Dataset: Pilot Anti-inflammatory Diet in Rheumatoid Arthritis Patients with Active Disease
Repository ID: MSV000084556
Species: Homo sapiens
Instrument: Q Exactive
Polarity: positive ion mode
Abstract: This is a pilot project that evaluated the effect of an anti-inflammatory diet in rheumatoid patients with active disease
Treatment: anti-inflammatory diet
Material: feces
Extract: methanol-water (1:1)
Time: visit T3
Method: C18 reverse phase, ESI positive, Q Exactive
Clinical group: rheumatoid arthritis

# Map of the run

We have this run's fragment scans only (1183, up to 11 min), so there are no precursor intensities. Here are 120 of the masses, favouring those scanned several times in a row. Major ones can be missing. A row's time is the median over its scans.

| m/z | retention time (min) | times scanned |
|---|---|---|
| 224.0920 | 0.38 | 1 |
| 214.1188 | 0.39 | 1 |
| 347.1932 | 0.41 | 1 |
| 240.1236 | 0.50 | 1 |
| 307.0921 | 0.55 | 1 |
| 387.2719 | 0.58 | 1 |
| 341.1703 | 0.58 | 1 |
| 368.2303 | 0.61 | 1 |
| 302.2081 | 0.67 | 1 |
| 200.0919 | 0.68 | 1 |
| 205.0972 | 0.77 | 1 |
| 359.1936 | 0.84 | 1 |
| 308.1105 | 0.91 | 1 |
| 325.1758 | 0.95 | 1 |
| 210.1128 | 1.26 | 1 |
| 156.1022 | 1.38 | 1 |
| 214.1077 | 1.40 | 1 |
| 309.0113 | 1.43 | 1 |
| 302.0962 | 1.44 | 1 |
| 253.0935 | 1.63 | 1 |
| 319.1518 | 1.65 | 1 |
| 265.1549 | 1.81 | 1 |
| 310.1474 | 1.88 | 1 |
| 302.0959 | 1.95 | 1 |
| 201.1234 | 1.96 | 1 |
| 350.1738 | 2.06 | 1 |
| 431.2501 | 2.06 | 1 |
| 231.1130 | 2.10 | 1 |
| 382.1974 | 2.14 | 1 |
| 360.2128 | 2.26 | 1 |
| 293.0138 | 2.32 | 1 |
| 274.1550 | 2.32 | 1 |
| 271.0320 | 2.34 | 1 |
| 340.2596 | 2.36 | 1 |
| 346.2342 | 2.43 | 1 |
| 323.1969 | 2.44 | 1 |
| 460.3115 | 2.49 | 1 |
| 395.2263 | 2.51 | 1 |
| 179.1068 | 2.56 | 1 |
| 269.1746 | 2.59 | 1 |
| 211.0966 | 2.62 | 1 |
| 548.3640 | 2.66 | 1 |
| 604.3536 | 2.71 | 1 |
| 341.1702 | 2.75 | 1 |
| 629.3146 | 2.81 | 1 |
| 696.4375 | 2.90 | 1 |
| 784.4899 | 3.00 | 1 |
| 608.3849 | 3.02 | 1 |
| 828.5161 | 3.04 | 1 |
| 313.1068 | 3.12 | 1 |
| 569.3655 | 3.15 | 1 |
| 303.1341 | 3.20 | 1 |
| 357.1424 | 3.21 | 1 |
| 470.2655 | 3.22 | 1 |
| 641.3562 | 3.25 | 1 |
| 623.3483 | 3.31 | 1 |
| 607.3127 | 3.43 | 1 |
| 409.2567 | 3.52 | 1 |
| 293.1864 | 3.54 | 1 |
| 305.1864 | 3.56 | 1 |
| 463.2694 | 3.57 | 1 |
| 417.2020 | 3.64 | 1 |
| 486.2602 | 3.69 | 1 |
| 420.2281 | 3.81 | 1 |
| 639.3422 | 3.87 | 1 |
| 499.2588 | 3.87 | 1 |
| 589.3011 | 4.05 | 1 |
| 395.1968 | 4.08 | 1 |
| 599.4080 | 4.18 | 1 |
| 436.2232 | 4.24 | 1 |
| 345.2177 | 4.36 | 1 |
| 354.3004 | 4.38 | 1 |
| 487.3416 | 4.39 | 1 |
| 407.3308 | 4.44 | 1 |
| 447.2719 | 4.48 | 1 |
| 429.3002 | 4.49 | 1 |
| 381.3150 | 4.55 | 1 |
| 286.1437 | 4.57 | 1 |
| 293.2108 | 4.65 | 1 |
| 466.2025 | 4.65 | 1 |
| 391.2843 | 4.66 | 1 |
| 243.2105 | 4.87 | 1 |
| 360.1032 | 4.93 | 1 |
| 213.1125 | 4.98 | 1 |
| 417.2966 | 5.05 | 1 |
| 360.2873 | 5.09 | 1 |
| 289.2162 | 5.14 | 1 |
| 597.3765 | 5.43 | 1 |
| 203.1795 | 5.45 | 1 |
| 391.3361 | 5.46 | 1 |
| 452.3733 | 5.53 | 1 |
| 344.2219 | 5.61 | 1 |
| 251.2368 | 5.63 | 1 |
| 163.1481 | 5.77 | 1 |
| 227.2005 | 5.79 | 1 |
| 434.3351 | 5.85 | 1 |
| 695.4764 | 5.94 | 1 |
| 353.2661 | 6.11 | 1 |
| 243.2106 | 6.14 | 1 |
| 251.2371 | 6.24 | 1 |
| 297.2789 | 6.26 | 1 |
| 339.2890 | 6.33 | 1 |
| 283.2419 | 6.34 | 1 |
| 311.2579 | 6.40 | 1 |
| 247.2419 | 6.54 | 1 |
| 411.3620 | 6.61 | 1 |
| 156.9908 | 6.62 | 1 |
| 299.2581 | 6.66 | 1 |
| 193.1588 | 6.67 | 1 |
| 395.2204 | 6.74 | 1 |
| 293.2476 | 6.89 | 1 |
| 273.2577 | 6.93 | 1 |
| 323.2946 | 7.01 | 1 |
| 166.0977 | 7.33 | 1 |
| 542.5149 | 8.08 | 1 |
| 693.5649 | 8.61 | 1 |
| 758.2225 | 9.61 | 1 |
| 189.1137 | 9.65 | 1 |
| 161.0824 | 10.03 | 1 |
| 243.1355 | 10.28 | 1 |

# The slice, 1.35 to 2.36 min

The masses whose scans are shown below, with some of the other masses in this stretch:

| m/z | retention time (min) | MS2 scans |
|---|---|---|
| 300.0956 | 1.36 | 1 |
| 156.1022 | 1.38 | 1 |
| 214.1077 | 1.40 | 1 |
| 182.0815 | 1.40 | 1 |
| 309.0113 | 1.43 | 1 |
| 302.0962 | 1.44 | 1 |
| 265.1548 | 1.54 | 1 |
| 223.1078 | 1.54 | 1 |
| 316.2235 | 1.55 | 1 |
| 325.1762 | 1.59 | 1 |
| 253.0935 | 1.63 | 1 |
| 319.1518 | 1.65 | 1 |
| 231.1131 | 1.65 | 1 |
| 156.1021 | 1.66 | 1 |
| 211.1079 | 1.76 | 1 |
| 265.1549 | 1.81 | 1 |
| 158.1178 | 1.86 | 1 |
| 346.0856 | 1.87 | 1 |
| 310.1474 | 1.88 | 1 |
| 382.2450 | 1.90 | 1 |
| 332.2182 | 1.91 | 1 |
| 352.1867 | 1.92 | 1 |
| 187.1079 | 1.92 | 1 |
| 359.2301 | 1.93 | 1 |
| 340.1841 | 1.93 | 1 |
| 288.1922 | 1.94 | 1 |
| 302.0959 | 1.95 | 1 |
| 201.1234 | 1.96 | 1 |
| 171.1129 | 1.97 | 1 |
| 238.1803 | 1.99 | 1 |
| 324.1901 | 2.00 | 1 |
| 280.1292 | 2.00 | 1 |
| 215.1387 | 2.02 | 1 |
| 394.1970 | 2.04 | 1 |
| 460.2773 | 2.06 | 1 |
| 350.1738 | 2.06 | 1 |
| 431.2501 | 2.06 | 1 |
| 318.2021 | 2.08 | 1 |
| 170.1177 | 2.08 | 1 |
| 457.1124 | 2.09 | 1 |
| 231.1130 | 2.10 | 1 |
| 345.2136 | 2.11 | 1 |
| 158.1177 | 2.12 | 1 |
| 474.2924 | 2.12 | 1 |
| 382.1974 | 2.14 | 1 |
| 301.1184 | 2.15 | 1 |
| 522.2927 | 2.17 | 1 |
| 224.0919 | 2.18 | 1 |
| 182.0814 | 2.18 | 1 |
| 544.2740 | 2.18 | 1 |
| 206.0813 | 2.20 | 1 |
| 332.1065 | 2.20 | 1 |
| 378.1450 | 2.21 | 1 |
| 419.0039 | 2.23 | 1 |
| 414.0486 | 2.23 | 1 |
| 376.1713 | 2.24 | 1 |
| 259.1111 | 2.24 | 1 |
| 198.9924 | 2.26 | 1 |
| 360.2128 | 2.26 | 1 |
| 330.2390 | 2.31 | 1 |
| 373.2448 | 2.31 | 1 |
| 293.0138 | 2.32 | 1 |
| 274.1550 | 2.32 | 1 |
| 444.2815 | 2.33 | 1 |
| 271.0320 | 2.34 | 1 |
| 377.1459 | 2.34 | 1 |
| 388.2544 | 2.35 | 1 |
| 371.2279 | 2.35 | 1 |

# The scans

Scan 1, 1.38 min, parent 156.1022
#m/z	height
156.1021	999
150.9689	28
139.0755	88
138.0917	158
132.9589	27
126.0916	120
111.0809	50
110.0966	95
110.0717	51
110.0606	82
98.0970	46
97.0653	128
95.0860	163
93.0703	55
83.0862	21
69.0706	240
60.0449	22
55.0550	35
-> Ion formula C8H14NO2+; adduct and structure open.
Peak formulas, by exact mass:
156.1021: C8H14NO2+ precursor
139.0755: C8H11O2+ loss of NH3
138.0917: C8H12NO+ loss of H2O
126.0916: C7H12NO+ loss of CH2O
111.0809: C7H11O+ loss of CH3NO
110.0966: C7H12N+ loss of CH2O2
110.0606: C6H8NO+ loss of C2H6O
98.0970: C6H12N+ loss of C2H2O2
97.0653: C6H9O+ loss of C2H5NO
95.0860: C7H11+ loss of CH3NO2
93.0703: C7H9+ loss of CH5NO2
83.0862: C6H11+ loss of C2H3NO2
69.0706: C5H9+ loss of C3H5NO2
60.0449: C2H6NO+ loss of C6H8O
55.0550: C4H7+

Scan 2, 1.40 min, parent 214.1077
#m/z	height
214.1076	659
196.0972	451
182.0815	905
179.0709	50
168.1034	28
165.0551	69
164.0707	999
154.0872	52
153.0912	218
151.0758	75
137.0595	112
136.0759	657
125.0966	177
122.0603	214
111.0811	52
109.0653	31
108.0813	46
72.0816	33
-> Ion C10H16NO4+, likely [M+H]+ of C10H15NO4; structure open.
Peak formulas, by exact mass:
214.1076: C10H16NO4+ precursor
196.0972: C10H14NO3+ loss of H2O
182.0815: C9H12NO3+ loss of CH4O
179.0709: C10H11O3+ loss of H2O + NH3
165.0551: C9H9O3+
164.0707: C9H10NO2+
154.0872: C8H12NO2+ loss of C2H4O2
153.0912: C9H13O2+ loss of CH3NO2
151.0758: C9H11O2+ loss of CH5NO2
137.0595: C8H9O2+ loss of C2H7NO2
136.0759: C8H10NO+ loss of C2H6O3
125.0966: C8H13O+ loss of C2H3NO3
122.0603: C7H8NO+ loss of C3H8O3
111.0811: C7H11O+
108.0813: C7H10N+

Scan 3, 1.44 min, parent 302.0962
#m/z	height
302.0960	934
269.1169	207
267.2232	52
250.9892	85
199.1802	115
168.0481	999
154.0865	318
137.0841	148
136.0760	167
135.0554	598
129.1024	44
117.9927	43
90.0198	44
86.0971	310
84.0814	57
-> [M+H]+ of C15H15N3O2S; best candidate, uncertain: Cc1c[nH]c(CSc2nc3ccc(O)cc3[nH]2)c(C)c1=O. Likely class: Benzimidazoles.
Candidates for C15H15N3O2S [M+H]+, with the chance of each:
Cc1c[nH]c(CSc2nc3ccc(O)cc3[nH]2)c(C)c1=O, p=0.55
COc1ccnc(CSc2nc3c(O)cccc3[nH]2)c1C (in silico), p=0.04
none of these, p=0.41
Peak formulas, by exact mass:
302.0960: C15H16N3O2S+ precursor
269.1169: C15H15N3O2+•
168.0481: C8H10NOS+
154.0865: C8H12NO2+
137.0841: C8H11NO+•
136.0760: C8H10NO+
135.0554: C7H7N2O+
84.0814: C5H10N+

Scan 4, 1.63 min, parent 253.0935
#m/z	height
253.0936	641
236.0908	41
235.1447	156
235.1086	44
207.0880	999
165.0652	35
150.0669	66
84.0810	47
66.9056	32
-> Ion C10H13N4O4+, likely [M+H]+ of C10H12N4O4; structure open.
Candidates for C10H12N4O4 [M+H]+, with the chance of each:
2-(1,3,7-trimethyl-2,6-dioxopurin-8-yl)acetic acid, Cn1c(=O)c2c(nc(CC(=O)O)n2C)n(C)c1=O, p=0.14
2-(1,3,9-trimethyl-2,6-dioxopurin-8-yl)acetic acid, Cn1c(=O)c2nc(CC(=O)O)n(C)c2n(C)c1=O, p=0.04
CC(C(=O)O)c1nc2c([nH]1)c(=O)n(C)c(=O)n2C (in silico), p=0.04
none of these, p=0.78
Peak formulas, by exact mass:
253.0936: C10H13N4O4+ precursor
207.0880: C9H11N4O2+ loss of CH2O2
150.0669: C7H8N3O+
84.0810: C5H10N+

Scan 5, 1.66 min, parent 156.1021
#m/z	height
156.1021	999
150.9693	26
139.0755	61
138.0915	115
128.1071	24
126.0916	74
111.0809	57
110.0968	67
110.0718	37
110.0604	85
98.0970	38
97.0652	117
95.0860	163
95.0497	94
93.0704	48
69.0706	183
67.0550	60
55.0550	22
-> Ion formula C8H14NO2+; adduct and structure open.
Peak formulas, by exact mass:
156.1021: C8H14NO2+ precursor
139.0755: C8H11O2+ loss of NH3
138.0915: C8H12NO+ loss of H2O
128.1071: C7H14NO+ loss of CO
126.0916: C7H12NO+ loss of CH2O
111.0809: C7H11O+ loss of CH3NO
110.0968: C7H12N+ loss of CH2O2
110.0604: C6H8NO+ loss of C2H6O
98.0970: C6H12N+ loss of C2H2O2
97.0652: C6H9O+ loss of C2H5NO
95.0860: C7H11+ loss of CH3NO2
95.0497: C6H7O+ loss of C2H7NO
93.0704: C7H9+ loss of CH5NO2
69.0706: C5H9+ loss of C3H5NO2
67.0550: C5H7+ loss of C3H7NO2
55.0550: C4H7+

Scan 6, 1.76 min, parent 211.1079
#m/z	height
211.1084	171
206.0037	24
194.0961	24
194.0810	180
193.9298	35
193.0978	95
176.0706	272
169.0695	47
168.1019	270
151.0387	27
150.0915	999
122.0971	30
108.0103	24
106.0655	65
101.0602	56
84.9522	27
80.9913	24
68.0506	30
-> Ion C10H15N2O3+, likely [M+H]+ of C10H14N2O3; structure open.
Candidates for C10H14N2O3 [M+H]+, with the chance of each:
NC(=O)c1ccn(CCCCC(=O)O)c1 (in silico), p=0.10
none of these, p=0.90
Peak formulas, by exact mass:
211.1084: C10H15N2O3+ precursor
194.0810: C10H12NO3+ loss of NH3
193.0978: C10H13N2O2+ loss of H2O
176.0706: C10H10NO2+ loss of H2O + NH3
168.1019: C9H14NO2+ loss of HNCO
150.0915: C9H12NO+ loss of CH3NO2
106.0655: C7H8N+
101.0602: C5H9O2+

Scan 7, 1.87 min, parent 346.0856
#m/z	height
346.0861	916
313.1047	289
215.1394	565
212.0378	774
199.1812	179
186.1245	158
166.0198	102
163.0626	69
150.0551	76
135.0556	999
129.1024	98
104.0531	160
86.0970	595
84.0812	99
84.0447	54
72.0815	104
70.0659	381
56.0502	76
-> Ion C16H16N3O4S+, likely [M+H]+ of C16H15N3O4S; structure open. Likely class: Benzimidazoles.
Peak formulas, by exact mass:
346.0861: C16H16N3O4S+ precursor
212.0378: C9H10NO3S+
166.0198: C7H6N2OS+•
150.0551: C8H8NO2+
135.0556: C7H7N2O+
104.0531: C4H10NS+
84.0812: C5H10N+
84.0447: C4H6NO+
72.0815: C4H10N+
70.0659: C4H8N+
56.0502: C3H6N+

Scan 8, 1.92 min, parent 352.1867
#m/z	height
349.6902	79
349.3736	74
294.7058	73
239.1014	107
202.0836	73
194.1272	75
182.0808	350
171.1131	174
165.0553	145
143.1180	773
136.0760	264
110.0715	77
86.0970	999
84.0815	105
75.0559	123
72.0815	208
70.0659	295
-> Ion C17H26N3O5+, likely [M+H]+ of C17H25N3O5; structure open.
Candidates for C17H25N3O5 [M+H]+, with the chance of each:
Gly-Leu-Tyr, CC(C)CC(NC(=O)CN)C(=O)NC(Cc1ccc(O)cc1)C(=O)O, p=0.07
Gly-Ile-Tyr, CCC(C)C(NC(=O)CN)C(=O)NC(Cc1ccc(O)cc1)C(=O)O, p=0.06
Ile-Gly-Tyr, CCC(C)C(N)C(=O)NCC(=O)NC(Cc1ccc(O)cc1)C(=O)O, p=0.06
Leu-Gly-Tyr, CC(C)CC(N)C(=O)NCC(=O)NC(Cc1ccc(O)cc1)C(=O)O, p=0.05
none of these, p=0.76
Peak formulas, by exact mass:
202.0836: C7H12N3O4+
182.0808: C9H12NO3+
171.1131: C8H15N2O2+
165.0553: C9H9O3+
143.1180: C7H15N2O+
136.0760: C8H10NO+
110.0715: C5H8N3+
86.0970: C5H12N+
84.0815: C5H10N+
75.0559: C2H7N2O+
72.0815: C4H10N+
70.0659: C4H8N+

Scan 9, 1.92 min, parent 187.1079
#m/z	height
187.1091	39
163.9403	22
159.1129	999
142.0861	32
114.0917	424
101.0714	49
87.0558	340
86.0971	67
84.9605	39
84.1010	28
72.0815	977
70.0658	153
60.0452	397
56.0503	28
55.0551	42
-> Ion formula C8H15N2O3+; adduct and structure open. Likely class: Carboxylic acids and derivatives.
Candidates for C8H14N2O3 [M+H]+, with the chance of each:
3-(hydroxymethyl)-6-propan-2-ylpiperazine-2,5-dione, CC(C)C1NC(=O)C(CO)NC1=O, p=0.33
none of these, p=0.67
Peak formulas, by exact mass:
187.1091: C8H15N2O3+ precursor
159.1129: C7H15N2O2+ loss of CO
114.0917: C6H12NO+ loss of C2H3NO2
101.0714: C4H9N2O+ loss of C4H6O2
87.0558: C3H7N2O+
86.0971: C5H12N+
72.0815: C4H10N+
70.0658: C4H8N+
60.0452: C2H6NO+
55.0551: C4H7+

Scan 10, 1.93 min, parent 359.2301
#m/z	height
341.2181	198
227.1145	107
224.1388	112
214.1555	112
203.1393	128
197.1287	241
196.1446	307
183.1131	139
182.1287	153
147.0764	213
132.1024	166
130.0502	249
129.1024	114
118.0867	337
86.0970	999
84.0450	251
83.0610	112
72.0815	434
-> Ion C16H31N4O5+, likely [M+H]+ of C16H30N4O5; structure open.
Candidates for C16H30N4O5 [M+H]+, with the chance of each:
Gln-Leu-Val, CC(C)CC(NC(=O)C(N)CCC(N)=O)C(=O)NC(C(=O)O)C(C)C, p=0.12
Gln-Ile-Val, CCC(C)C(NC(=O)C(N)CCC(N)=O)C(=O)NC(C(=O)O)C(C)C, p=0.08
none of these, p=0.80
Peak formulas, by exact mass:
341.2181: C16H29N4O4+ loss of H2O
227.1145: C9H15N4O3+
214.1555: C10H20N3O2+
203.1393: C9H19N2O3+
197.1287: C10H17N2O2+
196.1446: C10H18N3O+
183.1131: C9H15N2O2+
182.1287: C9H16N3O+
147.0764: C5H11N2O3+
132.1024: C6H14NO2+
130.0502: C5H8NO3+
129.1024: C6H13N2O+
118.0867: C5H12NO2+
86.0970: C5H12N+
84.0450: C4H6NO+
83.0610: C4H7N2+
72.0815: C4H10N+

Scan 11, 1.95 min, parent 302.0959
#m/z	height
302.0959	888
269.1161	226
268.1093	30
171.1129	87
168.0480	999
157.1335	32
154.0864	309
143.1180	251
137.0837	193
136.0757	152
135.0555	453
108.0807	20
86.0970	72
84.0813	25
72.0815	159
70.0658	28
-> [M+H]+ of C15H15N3O2S; best candidate, uncertain: Cc1c[nH]c(CSc2nc3ccc(O)cc3[nH]2)c(C)c1=O. Likely class: Benzimidazoles.
Candidates for C15H15N3O2S [M+H]+, with the chance of each:
Cc1c[nH]c(CSc2nc3ccc(O)cc3[nH]2)c(C)c1=O, p=0.56
COc1ccnc(CSc2nc3c(O)cccc3[nH]2)c1C (in silico), p=0.04
none of these, p=0.40
Peak formulas, by exact mass:
302.0959: C15H16N3O2S+ precursor
269.1161: C15H15N3O2+•
168.0480: C8H10NOS+
154.0864: C8H12NO2+
137.0837: C8H11NO+•
136.0757: C8H10NO+
135.0555: C7H7N2O+
72.0815: C4H10N+

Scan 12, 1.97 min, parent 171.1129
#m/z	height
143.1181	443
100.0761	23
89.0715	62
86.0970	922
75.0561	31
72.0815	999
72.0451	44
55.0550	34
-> Ion formula C8H15N2O2+; adduct and structure open.
Peak formulas, by exact mass:
143.1181: C7H15N2O+ loss of CO
89.0715: C3H9N2O+ loss of C5H6O
86.0970: C5H12N+ loss of C3H3NO2
72.0815: C4H10N+ loss of C4H5NO2
72.0451: C3H6NO+ loss of C5H9NO

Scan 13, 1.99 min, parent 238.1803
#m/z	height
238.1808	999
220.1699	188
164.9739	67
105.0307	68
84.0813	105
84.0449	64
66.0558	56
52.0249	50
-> Ion formula C14H24NO2+; adduct and structure open.
Peak formulas, by exact mass:
238.1808: C14H24NO2+ precursor
220.1699: C14H22NO+ loss of H2O
84.0813: C5H10N+
84.0449: C4H6NO+

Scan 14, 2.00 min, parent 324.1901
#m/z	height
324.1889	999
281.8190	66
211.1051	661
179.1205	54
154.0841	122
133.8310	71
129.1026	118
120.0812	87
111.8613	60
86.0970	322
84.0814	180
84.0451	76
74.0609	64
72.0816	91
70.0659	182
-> Ion C14H27N3NaO4+, likely [M+Na]+ of C14H27N3O4; structure open.
Peak formulas, by exact mass:
324.1889: C14H27N3NaO4+ precursor
211.1051: C8H16N2NaO3+
154.0841: C6H13NNaO2+
129.1026: C6H13N2O+
120.0812: C8H10N+
86.0970: C5H12N+
84.0814: C5H10N+
84.0451: C4H6NO+
74.0609: C3H8NO+
72.0816: C4H10N+
70.0659: C4H8N+

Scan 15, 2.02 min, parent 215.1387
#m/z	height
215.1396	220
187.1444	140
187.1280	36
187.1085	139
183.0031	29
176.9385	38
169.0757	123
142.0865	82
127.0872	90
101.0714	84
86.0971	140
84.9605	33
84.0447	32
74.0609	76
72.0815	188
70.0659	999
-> Ion C10H19N2O3+, likely [M+H]+ of C10H18N2O3; structure open. Likely class: Carboxylic acids and derivatives.
Peak formulas, by exact mass:
215.1396: C10H19N2O3+ precursor
187.1444: C9H19N2O2+ loss of CO
187.1085: C8H15N2O3+ loss of C2H4
142.0865: C7H12NO2+ loss of C3H7NO
127.0872: C6H11N2O+ loss of C4H8O2
101.0714: C4H9N2O+
86.0971: C5H12N+
74.0609: C3H8NO+
72.0815: C4H10N+
70.0659: C4H8N+

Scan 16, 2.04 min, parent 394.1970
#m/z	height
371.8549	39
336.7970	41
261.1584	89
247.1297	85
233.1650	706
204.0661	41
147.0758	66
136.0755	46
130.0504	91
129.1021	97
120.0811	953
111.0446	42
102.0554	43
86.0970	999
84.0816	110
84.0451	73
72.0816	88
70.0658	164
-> Ion C19H28N3O6+, likely [M+H]+ of C19H27N3O6; structure open. Likely class: Carboxylic acids and derivatives.
Candidates for C19H27N3O6 [M+H]+, with the chance of each:
Ile-Phe-Asp, CCC(C)C(N)C(=O)NC(Cc1ccccc1)C(=O)NC(CC(=O)O)C(=O)O, p=0.51
Leu-Phe-Asp, CC(C)CC(N)C(=O)NC(Cc1ccccc1)C(=O)NC(CC(=O)O)C(=O)O, p=0.09
none of these, p=0.40
Peak formulas, by exact mass:
247.1297: C10H19N2O5+
233.1650: C14H21N2O+
204.0661: C11H10NO3+
147.0758: C5H11N2O3+
136.0755: C8H10NO+
130.0504: C5H8NO3+
129.1021: C6H13N2O+
120.0811: C8H10N+
111.0446: C6H7O2+
102.0554: C4H8NO2+
86.0970: C5H12N+
84.0816: C5H10N+
84.0451: C4H6NO+
72.0816: C4H10N+
70.0658: C4H8N+

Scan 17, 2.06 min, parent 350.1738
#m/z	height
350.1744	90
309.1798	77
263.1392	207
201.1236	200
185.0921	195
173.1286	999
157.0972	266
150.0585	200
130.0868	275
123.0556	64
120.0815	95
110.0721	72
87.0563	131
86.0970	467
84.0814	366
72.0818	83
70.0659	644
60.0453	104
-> Ion C14H28N3O5S+, likely [M+H]+ of C14H27N3O5S; structure open. Likely class: Carboxylic acids and derivatives.
Peak formulas, by exact mass:
350.1744: C14H28N3O5S+ precursor
263.1392: C14H19N2O3+
201.1236: C9H17N2O3+
185.0921: C8H13N2O3+
173.1286: C8H17N2O2+
157.0972: C7H13N2O2+
150.0585: C5H12NO2S+
130.0868: C6H12NO2+
123.0556: C6H7N2O+
120.0815: C8H10N+
110.0721: C5H8N3+
87.0563: C3H7N2O+
86.0970: C5H12N+
84.0814: C5H10N+
72.0818: C4H10N+
70.0659: C4H8N+
60.0453: C2H6NO+

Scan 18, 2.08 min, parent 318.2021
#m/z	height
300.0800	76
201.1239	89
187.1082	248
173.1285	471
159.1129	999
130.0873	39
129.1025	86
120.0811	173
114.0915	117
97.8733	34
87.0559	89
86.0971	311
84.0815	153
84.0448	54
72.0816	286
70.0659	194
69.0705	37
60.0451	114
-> Ion C14H28N3O5+, likely [M+H]+ of C14H27N3O5; structure open. Likely class: Carboxylic acids and derivatives.
Candidates for C14H27N3O5 [M+H]+, with the chance of each:
Ser-Val-Ile, CCC(C)C(NC(=O)C(NC(=O)C(N)CO)C(C)C)C(=O)O, p=0.20
Ser-Val-Leu, CC(C)CC(NC(=O)C(NC(=O)C(N)CO)C(C)C)C(=O)O, p=0.15
Ser-Leu-Val, CC(C)CC(NC(=O)C(N)CO)C(=O)NC(C(=O)O)C(C)C, p=0.07
none of these, p=0.58
Peak formulas, by exact mass:
201.1239: C9H17N2O3+
187.1082: C8H15N2O3+
173.1285: C8H17N2O2+
159.1129: C7H15N2O2+
129.1025: C6H13N2O+
120.0811: C8H10N+
114.0915: C6H12NO+
87.0559: C3H7N2O+
86.0971: C5H12N+
84.0815: C5H10N+
84.0448: C4H6NO+
72.0816: C4H10N+
70.0659: C4H8N+
60.0451: C2H6NO+

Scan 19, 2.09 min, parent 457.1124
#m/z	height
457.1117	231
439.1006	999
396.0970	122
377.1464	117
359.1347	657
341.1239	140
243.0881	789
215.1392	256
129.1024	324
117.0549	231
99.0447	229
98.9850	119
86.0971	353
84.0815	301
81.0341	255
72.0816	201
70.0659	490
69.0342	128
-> Likely flavin mononucleotide, Cc1cc2nc3c(O)nc(=O)nc-3n(CC(O)C(O)C(O)COP(=O)(O)O)c2cc1C (C17H21N4O9P, [M+H]+). Likely class: Pteridines and derivatives.
Candidates for C17H21N4O9P [M+H]+, with the chance of each:
flavin mononucleotide, Cc1cc2nc3c(O)nc(=O)nc-3n(CC(O)C(O)C(O)COP(=O)(O)O)c2cc1C, p=0.86
Cc1cc2nc3c(=O)[nH]c(=O)nc-3n(CC(O)C(OP(=O)(O)O)C(O)CO)c2cc1C, p=0.04
none of these, p=0.10
Peak formulas, by exact mass:
457.1117: C17H22N4O9P+ precursor
396.0970: C16H19N3O7P+ loss of CH3NO2
377.1464: C17H21N4O6+ loss of HPO3
359.1347: C17H19N4O5+ from *CC(O)C(O)C(O)Cn1c2nc(=O)nc(O)c-2nc2cc(C)c(C)cc21
243.0881: C12H11N4O2+ from *n1c2nc(=O)nc(O)c-2nc2cc(C)c(C)cc21
129.1024: C6H13N2O+
117.0549: C5H9O3+
99.0447: C5H7O2+
86.0971: C5H12N+
84.0815: C5H10N+
81.0341: C5H5O+
72.0816: C4H10N+
70.0659: C4H8N+
69.0342: C4H5O+

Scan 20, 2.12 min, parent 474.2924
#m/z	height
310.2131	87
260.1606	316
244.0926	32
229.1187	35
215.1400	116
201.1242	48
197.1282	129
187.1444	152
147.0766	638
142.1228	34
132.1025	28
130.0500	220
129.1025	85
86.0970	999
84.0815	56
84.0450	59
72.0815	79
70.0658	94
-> Ion C21H40N5O7+, likely [M+H]+ of C21H39N5O7; structure open.
Peak formulas, by exact mass:
310.2131: C16H28N3O3+
260.1606: C11H22N3O4+
215.1400: C10H19N2O3+
201.1242: C9H17N2O3+
197.1282: C10H17N2O2+
187.1444: C9H19N2O2+
147.0766: C5H11N2O3+
130.0500: C5H8NO3+
129.1025: C6H13N2O+
86.0970: C5H12N+
84.0815: C5H10N+
84.0450: C4H6NO+
72.0815: C4H10N+
70.0658: C4H8N+

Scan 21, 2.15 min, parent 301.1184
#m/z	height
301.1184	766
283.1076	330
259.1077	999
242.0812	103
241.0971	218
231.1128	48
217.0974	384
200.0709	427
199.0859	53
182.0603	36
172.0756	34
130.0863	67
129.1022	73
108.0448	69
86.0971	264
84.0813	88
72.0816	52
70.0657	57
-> Ion C16H17N2O4+, likely [M+H]+ of C16H16N2O4; structure open. Likely class: Benzene and substituted derivatives.
Candidates for C16H16N2O4 [M+H]+, with the chance of each:
CC(=O)Nc1ccc(O)c(-c2cc(NC(C)=O)ccc2O)c1, p=0.27
CC(=O)Nc1cc(-c2ccc(O)c(NC(C)=O)c2)ccc1O, p=0.15
CC(=O)c1ccc(O)c(-c2cc(C(C)=O)c(N)c(N)c2O)c1, p=0.05
none of these, p=0.53
Peak formulas, by exact mass:
301.1184: C16H17N2O4+ precursor
283.1076: C16H15N2O3+ loss of H2O
259.1077: C14H15N2O3+ loss of C2H2O
242.0812: C14H12NO3+ loss of C2H5NO
241.0971: C14H13N2O2+ loss of C2H4O2
231.1128: C13H15N2O2+ loss of C3H2O2
217.0974: C12H13N2O2+ loss of C4H4O2
200.0709: C12H10NO2+
130.0863: C6H12NO2+
108.0448: C6H6NO+
84.0813: C5H10N+
72.0816: C4H10N+
70.0657: C4H8N+

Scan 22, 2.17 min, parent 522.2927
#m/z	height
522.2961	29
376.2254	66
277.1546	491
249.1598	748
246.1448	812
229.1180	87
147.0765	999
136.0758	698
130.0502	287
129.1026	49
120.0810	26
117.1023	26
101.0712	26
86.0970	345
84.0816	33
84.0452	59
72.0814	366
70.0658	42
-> Ion C25H40N5O7+, likely [M+H]+ of C25H39N5O7; structure open. Likely class: Polypeptides.
Peak formulas, by exact mass:
522.2961: C25H40N5O7+ precursor
277.1546: C15H21N2O3+
249.1598: C14H21N2O2+
246.1448: C10H20N3O4+
229.1180: C10H17N2O4+
147.0765: C5H11N2O3+
136.0758: C8H10NO+
130.0502: C5H8NO3+
129.1026: C6H13N2O+
86.0970: C5H12N+
84.0452: C4H6NO+
72.0814: C4H10N+
70.0658: C4H8N+

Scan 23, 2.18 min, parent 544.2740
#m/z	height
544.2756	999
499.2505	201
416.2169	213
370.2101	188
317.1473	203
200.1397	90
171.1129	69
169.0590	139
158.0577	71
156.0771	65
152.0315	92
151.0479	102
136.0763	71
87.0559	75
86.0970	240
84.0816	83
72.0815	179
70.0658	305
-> Appears at about the same time as scan 22, and together they fit one molecule, C25H39N5O7, as [M+H]+ there and [M+Na]+ here. That would make the ion C25H39N5NaO7+.
Peak formulas, by exact mass:
544.2756: C25H39N5NaO7+ precursor
416.2169: C20H31N3NaO5+
200.1397: C9H18N3O2+
171.1129: C8H15N2O2+
169.0590: C5H10N2NaO3+
158.0577: C8H9NNaO+
156.0771: C6H10N3O2+
151.0479: C5H8N2NaO2+
136.0763: C8H10NO+
87.0559: C3H7N2O+
86.0970: C5H12N+
84.0816: C5H10N+
72.0815: C4H10N+
70.0658: C4H8N+

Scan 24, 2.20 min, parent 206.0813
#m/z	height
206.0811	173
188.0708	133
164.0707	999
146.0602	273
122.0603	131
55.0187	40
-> Ion formula C11H12NO3+; adduct and structure open.
Peak formulas, by exact mass:
206.0811: C11H12NO3+ precursor
188.0708: C11H10NO2+ loss of H2O
164.0707: C9H10NO2+ loss of C2H2O
146.0602: C9H8NO+ loss of C2H4O2
122.0603: C7H8NO+ loss of C4H4O2

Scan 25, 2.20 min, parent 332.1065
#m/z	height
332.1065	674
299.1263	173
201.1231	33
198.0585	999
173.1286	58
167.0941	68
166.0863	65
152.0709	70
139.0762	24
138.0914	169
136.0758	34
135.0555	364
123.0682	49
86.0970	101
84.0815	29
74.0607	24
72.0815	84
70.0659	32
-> Ion C16H18N3O3S+, likely [M+H]+ of C16H17N3O3S; structure open. Likely class: Benzimidazoles.
Candidates for C16H17N3O3S [M+H]+, with the chance of each:
COc1c(CO)cnc(CSc2nc3ccc(O)cc3[nH]2)c1C (in silico), p=0.15
COc1c(C)cnc(CSc2nc3ccc(O)cc3[nH]2)c1OC, p=0.08
none of these, p=0.77
Peak formulas, by exact mass:
332.1065: C16H18N3O3S+ precursor
299.1263: C16H17N3O3+•
198.0585: C9H12NO2S+
166.0863: C9H12NO2+
152.0709: C8H10NO2+
138.0914: C8H12NO+
135.0555: C7H7N2O+
86.0970: C5H12N+
72.0815: C4H10N+

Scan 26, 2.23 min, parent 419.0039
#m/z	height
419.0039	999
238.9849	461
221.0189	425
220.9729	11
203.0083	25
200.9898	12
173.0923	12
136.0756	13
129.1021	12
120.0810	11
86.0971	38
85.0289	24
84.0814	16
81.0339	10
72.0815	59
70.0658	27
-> Sucralose, C12H19Cl3O8, [M+Na]+, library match (level 2). SMILES OCC1OC(OC2(CCl)OC(CCl)C(O)C2O)C(O)C(O)C1Cl Isomers are not excluded. Belongs to Organooxygen compounds.
Peak formulas, by exact mass:
419.0039: C12H19Cl3NaO8+ precursor
238.9849: C6H10Cl2NaO4+
221.0189: C6H11ClNaO5+
203.0083: C6H9ClNaO4+
85.0289: C4H5O2+
81.0339: C5H5O+

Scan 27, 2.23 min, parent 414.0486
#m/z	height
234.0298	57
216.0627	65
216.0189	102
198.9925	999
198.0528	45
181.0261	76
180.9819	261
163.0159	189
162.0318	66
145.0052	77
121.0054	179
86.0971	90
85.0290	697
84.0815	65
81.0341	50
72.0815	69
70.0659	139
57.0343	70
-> Appears at about the same time as scan 26, and the two masses fit one molecule, C12H19Cl3O8, as [M+Na]+ there and [M+NH4]+ here. The ion is then C12H23Cl3NO8+.
Peak formulas, by exact mass:
234.0298: C6H14Cl2NO4+
216.0189: C6H12Cl2NO3+
198.9925: C6H9Cl2O3+
198.0528: C6H13ClNO4+
181.0261: C6H10ClO4+
180.9819: C6H7Cl2O2+
163.0159: C6H8ClO3+
162.0318: C6H9ClNO2+
145.0052: C6H6ClO2+
121.0054: C4H6ClO2+
85.0290: C4H5O2+
81.0341: C5H5O+
57.0343: C3H5O+

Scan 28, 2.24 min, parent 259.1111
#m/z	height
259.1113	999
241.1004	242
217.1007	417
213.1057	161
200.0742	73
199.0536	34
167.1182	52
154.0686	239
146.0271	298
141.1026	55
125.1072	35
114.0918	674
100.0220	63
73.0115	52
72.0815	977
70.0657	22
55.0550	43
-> Ion formula C11H19N2O3S+; adduct and structure open.
Peak formulas, by exact mass:
259.1113: C11H19N2O3S+ precursor
241.1004: C11H17N2O2S+ loss of H2O
217.1007: C9H17N2O2S+ loss of C2H2O
213.1057: C10H17N2OS+ loss of CH2O2
200.0742: C9H14NO2S+ loss of C2H5NO
167.1182: C9H15N2O+ loss of C2H4O2S
154.0686: C8H12NS+
146.0271: C5H8NO2S+
141.1026: C7H13N2O+
114.0918: C6H12NO+
100.0220: C4H6NS+
73.0115: C3H5S+
72.0815: C4H10N+
55.0550: C4H7+

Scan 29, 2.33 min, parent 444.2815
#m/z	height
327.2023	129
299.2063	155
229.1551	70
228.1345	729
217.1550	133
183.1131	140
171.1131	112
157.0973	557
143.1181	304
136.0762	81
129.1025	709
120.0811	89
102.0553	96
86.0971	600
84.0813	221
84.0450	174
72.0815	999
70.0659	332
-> Ion C20H38N5O6+, likely [M+H]+ of C20H37N5O6; structure open.
Peak formulas, by exact mass:
327.2023: C15H27N4O4+
229.1551: C11H21N2O3+
228.1345: C10H18N3O3+
217.1550: C10H21N2O3+
183.1131: C9H15N2O2+
171.1131: C8H15N2O2+
157.0973: C7H13N2O2+
143.1181: C7H15N2O+
136.0762: C8H10NO+
129.1025: C6H13N2O+
120.0811: C8H10N+
102.0553: C4H8NO2+
86.0971: C5H12N+
84.0813: C5H10N+
84.0450: C4H6NO+
72.0815: C4H10N+
70.0659: C4H8N+

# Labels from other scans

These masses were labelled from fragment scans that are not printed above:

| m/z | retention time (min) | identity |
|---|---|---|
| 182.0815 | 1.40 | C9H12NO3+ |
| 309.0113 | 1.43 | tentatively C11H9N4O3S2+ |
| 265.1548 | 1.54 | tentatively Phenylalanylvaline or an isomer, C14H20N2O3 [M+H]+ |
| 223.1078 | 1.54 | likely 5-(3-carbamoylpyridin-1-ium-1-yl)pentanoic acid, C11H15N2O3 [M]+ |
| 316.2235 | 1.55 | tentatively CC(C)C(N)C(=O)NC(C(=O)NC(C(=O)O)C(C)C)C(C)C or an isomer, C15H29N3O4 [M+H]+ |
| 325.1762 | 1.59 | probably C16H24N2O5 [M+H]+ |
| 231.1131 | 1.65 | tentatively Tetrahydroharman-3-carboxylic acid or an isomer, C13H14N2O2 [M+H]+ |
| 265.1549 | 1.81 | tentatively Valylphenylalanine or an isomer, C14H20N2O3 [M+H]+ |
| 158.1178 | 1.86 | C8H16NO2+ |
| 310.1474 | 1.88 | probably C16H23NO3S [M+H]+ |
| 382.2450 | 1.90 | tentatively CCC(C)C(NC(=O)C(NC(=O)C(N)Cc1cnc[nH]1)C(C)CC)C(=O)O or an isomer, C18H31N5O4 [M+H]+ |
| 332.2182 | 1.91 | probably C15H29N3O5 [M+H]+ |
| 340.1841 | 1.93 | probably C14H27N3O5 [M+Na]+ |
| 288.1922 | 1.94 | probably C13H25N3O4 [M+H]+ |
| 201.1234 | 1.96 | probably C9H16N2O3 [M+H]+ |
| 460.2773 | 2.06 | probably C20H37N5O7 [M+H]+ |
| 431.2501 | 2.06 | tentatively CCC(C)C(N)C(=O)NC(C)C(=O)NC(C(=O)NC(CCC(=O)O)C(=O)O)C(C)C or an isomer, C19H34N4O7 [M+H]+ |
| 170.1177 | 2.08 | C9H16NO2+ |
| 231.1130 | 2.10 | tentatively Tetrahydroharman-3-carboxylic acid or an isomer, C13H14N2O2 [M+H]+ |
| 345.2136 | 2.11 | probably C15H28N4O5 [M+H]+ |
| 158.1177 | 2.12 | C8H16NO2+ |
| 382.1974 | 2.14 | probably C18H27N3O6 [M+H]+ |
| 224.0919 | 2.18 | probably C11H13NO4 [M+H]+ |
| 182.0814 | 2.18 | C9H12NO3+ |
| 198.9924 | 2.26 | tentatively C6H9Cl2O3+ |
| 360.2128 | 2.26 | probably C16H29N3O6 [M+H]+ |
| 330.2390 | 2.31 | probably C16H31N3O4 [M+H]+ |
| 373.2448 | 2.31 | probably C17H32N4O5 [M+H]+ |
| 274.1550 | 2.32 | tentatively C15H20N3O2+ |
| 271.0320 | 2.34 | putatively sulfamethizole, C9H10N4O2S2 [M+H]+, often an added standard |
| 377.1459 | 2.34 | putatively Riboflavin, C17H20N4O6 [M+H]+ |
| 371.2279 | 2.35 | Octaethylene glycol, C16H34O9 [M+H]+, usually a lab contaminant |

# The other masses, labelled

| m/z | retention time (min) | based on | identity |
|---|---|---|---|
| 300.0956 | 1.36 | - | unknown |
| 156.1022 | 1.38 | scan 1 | C8H14NO2+ |
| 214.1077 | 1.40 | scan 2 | probably C10H15NO4 [M+H]+ |
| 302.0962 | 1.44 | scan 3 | tentatively Cc1c[nH]c(CSc2nc3ccc(O)cc3[nH]2)c(C)c1=O, C15H15N3O2S [M+H]+ |
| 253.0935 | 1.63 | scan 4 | probably C10H12N4O4 [M+H]+ |
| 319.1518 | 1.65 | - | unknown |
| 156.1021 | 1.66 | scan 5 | C8H14NO2+ |
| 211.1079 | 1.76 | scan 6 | probably C10H14N2O3 [M+H]+ |
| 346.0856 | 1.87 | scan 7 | probably C16H15N3O4S [M+H]+ |
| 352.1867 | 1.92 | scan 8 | probably C17H25N3O5 [M+H]+ |
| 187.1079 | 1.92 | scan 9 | C8H15N2O3+ |
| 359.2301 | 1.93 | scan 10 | probably C16H30N4O5 [M+H]+ |
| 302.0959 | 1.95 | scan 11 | tentatively Cc1c[nH]c(CSc2nc3ccc(O)cc3[nH]2)c(C)c1=O, C15H15N3O2S [M+H]+ |
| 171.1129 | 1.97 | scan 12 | C8H15N2O2+ |
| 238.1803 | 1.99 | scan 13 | C14H24NO2+ |
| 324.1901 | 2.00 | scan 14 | probably C14H27N3O4 [M+Na]+ |
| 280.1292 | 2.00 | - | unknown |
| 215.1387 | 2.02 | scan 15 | probably C10H18N2O3 [M+H]+ |
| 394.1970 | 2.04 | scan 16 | probably C19H27N3O6 [M+H]+ |
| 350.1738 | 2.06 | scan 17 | probably C14H27N3O5S [M+H]+ |
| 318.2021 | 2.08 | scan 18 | probably C14H27N3O5 [M+H]+ |
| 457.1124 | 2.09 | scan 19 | likely flavin mononucleotide, C17H21N4O9P [M+H]+ |
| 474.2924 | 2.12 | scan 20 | probably C21H39N5O7 [M+H]+ |
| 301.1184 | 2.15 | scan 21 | probably C16H16N2O4 [M+H]+ |
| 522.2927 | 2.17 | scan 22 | probably C25H39N5O7 [M+H]+ |
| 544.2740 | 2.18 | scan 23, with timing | probably [M+Na]+ of the molecule that gives 522.2927 (C25H39N5O7) |
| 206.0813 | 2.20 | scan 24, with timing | probably [M+H-H2O]+ of the molecule that gives 224.0919 (C11H13NO4) |
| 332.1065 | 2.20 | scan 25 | probably C16H17N3O3S [M+H]+ |
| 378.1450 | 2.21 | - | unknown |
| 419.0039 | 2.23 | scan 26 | putatively Sucralose or an isomer, C12H19Cl3O8 [M+Na]+ |
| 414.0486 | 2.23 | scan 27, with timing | probably [M+NH4]+ of the molecule that gives 419.0039 (putatively Sucralose or an isomer) |
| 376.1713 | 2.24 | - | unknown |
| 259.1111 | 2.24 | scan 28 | C11H19N2O3S+ |
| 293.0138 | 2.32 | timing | probably [M+Na]+ of the molecule that gives 271.0320 (putatively sulfamethizole), often an added standard |
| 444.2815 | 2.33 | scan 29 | probably C20H37N5O6 [M+H]+ |
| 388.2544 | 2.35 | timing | probably [M+NH4]+ of the molecule that gives 371.2279 (Octaethylene glycol), usually a lab contaminant |

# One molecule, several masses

- At 2.17 min, 2 masses probably come from one molecule, C25H39N5O7: 522.2927 [M+H]+ and 544.2740 [M+Na]+.
- At 2.18 min, 2 masses probably come from one molecule, C11H13NO4: 224.0919 [M+H]+ and 206.0813 [M+H-H2O]+.
- At 2.23 min, 2 masses probably come from one molecule, putatively Sucralose or an isomer (C12H19Cl3O8): 419.0039 [M+Na]+ and 414.0486 [M+NH4]+.
- At 2.34 min, 2 masses probably come from one molecule, putatively sulfamethizole (C9H10N4O2S2), often an added standard: 271.0320 [M+H]+ and 293.0138 [M+Na]+.
- At 2.35 min, 2 masses probably come from one molecule, Octaethylene glycol (C16H34O9), usually a lab contaminant: 371.2279 [M+H]+ and 388.2544 [M+NH4]+.